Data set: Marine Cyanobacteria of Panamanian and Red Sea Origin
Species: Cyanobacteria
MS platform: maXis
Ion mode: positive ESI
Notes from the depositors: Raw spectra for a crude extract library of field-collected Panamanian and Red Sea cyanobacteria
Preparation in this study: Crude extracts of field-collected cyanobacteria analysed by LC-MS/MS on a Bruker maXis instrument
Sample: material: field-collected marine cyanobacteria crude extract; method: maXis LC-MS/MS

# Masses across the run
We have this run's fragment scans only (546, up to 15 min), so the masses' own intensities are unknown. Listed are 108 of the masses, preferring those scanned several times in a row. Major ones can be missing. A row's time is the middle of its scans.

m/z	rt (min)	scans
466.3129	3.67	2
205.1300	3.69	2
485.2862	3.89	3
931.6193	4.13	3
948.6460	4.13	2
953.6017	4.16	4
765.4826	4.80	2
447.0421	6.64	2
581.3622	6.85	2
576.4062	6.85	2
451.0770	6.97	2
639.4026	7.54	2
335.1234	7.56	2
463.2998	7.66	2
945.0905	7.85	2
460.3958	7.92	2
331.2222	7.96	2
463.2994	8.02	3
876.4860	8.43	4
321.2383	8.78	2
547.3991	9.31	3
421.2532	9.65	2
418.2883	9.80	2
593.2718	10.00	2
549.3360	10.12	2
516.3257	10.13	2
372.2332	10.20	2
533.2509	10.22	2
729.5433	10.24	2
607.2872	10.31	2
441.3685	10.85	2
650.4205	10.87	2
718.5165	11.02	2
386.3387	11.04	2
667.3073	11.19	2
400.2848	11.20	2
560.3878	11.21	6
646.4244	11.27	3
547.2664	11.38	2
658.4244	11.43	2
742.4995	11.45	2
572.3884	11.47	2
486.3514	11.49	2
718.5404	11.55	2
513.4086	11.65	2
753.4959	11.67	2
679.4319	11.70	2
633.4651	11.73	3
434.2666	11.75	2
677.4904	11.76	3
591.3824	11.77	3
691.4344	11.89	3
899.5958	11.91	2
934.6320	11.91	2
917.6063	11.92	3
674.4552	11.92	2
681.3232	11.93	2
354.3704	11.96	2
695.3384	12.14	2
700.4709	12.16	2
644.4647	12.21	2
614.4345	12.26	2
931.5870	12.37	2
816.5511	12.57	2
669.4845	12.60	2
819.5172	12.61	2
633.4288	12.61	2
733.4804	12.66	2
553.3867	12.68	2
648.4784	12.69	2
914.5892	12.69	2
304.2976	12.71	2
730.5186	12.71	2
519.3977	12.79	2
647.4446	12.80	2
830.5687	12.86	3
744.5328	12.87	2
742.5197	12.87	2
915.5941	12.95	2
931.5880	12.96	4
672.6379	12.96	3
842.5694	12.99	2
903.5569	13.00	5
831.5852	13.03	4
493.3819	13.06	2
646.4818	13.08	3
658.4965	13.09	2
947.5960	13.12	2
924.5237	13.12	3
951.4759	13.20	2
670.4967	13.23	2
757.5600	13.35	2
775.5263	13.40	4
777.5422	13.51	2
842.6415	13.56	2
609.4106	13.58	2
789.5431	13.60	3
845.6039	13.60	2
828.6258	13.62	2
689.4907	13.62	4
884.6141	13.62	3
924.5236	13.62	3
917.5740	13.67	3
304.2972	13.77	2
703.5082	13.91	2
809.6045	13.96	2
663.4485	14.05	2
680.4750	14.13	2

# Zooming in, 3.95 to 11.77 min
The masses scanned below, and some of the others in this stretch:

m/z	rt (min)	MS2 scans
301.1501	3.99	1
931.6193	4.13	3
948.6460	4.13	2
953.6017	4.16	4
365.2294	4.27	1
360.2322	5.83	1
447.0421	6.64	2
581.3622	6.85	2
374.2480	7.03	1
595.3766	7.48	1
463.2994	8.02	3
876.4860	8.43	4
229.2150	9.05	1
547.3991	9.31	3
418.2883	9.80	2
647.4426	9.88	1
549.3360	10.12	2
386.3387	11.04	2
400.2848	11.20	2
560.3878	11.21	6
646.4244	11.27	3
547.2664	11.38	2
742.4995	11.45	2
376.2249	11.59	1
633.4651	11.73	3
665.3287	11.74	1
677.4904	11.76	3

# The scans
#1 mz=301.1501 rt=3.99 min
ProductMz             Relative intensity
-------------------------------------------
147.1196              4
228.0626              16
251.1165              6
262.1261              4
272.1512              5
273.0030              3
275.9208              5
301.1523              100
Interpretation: Likely santacruzamate A, CCOC(=O)NCCCC(=O)NCCc1ccccc1 (C15H22N2O3, [M+Na]+). This ion alone may not settle the call. Confidence 0.72.
Peak assignments:
- 301.1523 precursor
- 228.0626 C11H11NNaO3+ loss of C4H11N

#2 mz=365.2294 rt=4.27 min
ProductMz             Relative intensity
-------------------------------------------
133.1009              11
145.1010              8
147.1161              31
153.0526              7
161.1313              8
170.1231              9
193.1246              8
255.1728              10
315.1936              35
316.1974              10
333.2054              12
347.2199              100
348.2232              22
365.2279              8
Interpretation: Ion C21H33O5+, likely [M+H]+ of C21H32O5; structure open. Confidence 0.83.
Peak assignments:
- 347.2199 C21H31O4+ loss of H2O
- 333.2054 C20H29O4+ loss of CH4O
- 315.1936 C20H27O3+
- 255.1728 C18H23O+
- 193.1246 C12H17O2+
- 161.1313 C12H17+
- 147.1161 C11H15+
- 145.1010 C11H13+
- 133.1009 C10H13+

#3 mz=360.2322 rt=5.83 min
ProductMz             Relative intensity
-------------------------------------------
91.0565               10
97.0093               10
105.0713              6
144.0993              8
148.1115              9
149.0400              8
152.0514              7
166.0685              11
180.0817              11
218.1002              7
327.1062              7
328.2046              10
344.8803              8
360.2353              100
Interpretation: Best ion formula, uncertain: C22H34NOS+. A better scan would help confirm this. Confidence 0.61.
Structure candidates for C22H33NOS [M+H]+, most likely first:
- Curacin D, C=CCC(CCC=CC=CCCC=CC1CSC(C2CC2C)=N1)OC, p=0.27
- C=CCC(CCC(C)=CC=CCCC=CC1CSC(C2CC2)=N1)OC, p=0.05
- something else, p=0.68
Peak assignments:
- 360.2353 precursor
- 218.1002 C13H16NS+
- 180.0817 C13H10N+
- 166.0685 C9H12NS+
- 148.1115 C10H14N+
- 105.0713 C8H9+
- 97.0093 C5H5S+
- 91.0565 C4H11S+

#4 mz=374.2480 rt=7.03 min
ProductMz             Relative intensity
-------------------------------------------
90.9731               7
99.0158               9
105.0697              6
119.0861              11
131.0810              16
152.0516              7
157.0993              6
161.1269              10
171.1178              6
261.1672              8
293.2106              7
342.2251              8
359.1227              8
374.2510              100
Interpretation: Ion C23H36NOS+, likely [M+H]+ of C23H35NOS; structure open. Confidence 0.88.
Structure candidates for C23H35NOS [M+H]+, most likely first:
- Curacin A, C=CCC(CCC(C)=CC=CCCC=CC1CSC(C2CC2C)=N1)OC, p=0.46
- C=CCCC1=NC(C=CCCC=CC=C(C)CCC(CC=C)OC)CS1, p=0.12
- C=C1C=C2C(CSCCN)CC3C4CCC(=O)C4(C)CCC3C2(C)CC1, p=0.06
- something else, p=0.36
Peak assignments:
- 374.2510 precursor
- 342.2251 C22H32NS+ loss of CH4O
- 261.1672 C17H25S+
- 171.1178 C13H15+
- 152.0516 C8H10NS+
- 119.0861 C9H11+
- 105.0697 C8H9+

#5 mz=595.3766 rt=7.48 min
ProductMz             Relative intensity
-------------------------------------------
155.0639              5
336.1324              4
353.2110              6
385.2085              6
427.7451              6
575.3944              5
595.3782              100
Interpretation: Best ion formula, uncertain: C31H56NaO9+. This ion alone may not settle the call.

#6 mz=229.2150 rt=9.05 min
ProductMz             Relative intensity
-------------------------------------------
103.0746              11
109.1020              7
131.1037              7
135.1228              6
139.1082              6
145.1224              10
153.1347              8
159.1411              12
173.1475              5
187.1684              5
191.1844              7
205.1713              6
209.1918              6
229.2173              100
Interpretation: Best ion formula, uncertain: C14H29O2+.

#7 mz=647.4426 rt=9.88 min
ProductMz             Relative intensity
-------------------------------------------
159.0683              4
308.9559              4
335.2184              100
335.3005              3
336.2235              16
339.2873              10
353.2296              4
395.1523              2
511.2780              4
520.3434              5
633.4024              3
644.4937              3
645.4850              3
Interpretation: Best ion formula, uncertain: C36H64NaO8+. Confidence 0.80.

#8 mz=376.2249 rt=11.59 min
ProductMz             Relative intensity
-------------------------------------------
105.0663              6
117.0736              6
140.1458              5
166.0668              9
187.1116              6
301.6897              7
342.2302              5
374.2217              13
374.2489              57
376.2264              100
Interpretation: Ion formula C20H35NNaO2S+; adduct and structure open. This ion alone may not settle the call.

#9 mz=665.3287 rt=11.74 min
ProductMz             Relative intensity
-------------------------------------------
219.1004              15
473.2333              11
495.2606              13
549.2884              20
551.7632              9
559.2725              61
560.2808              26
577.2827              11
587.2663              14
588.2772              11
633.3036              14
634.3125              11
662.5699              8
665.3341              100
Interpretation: Ion C39H45N4O6+, likely [M+H]+ of C39H44N4O6; structure open. A better scan would help confirm this. Confidence 0.71.
Peak assignments:
- 665.3341 precursor
- 633.3036 C38H41N4O5+ loss of CH4O
- 588.2772 C38H38NO5+ loss of CH7N3O
- 587.2663 C36H35N4O4+
- 577.2827 C35H37N4O4+ loss of C4H8O2
- 559.2725 C35H35N4O3+
- 549.2884 C34H37N4O3+
- 219.1004 C13H15O3+

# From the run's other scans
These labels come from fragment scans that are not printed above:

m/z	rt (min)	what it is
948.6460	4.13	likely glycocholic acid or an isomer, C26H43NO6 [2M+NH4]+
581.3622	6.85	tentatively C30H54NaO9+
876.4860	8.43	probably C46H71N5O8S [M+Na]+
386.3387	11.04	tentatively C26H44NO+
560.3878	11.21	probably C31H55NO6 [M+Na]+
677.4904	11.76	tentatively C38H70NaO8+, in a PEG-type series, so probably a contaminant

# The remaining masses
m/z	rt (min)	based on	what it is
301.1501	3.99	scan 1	likely santacruzamate A, C15H22N2O3 [M+Na]+
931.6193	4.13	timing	probably [2M+H]+ of the molecule that gives 948.6460 (likely glycocholic acid or an isomer)
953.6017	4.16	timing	probably [2M+Na]+ of the molecule that gives 948.6460 (likely glycocholic acid or an isomer)
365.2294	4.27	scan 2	probably C21H32O5 [M+H]+
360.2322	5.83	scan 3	tentatively C22H34NOS+
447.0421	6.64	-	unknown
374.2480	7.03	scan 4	probably C23H35NOS [M+H]+
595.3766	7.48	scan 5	tentatively C31H56NaO9+, in a PEG-type series, so probably a contaminant
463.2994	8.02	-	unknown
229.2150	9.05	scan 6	tentatively C14H29O2+
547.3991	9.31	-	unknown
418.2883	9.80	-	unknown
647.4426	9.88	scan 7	tentatively C36H64NaO8+
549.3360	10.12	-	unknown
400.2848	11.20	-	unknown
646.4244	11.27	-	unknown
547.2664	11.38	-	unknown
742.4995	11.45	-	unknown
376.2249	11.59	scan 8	probably C20H35NNaO2S+
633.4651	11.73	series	likely an ethoxylated polymer, one of a series with steps of C2H4O
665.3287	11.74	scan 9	probably C39H44N4O6 [M+H]+

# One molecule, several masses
- At 4.13 min, 3 masses probably come from one molecule, likely glycocholic acid or an isomer (C26H43NO6): 948.6460 [2M+NH4]+, 931.6193 [2M+H]+ and 953.6017 [2M+Na]+.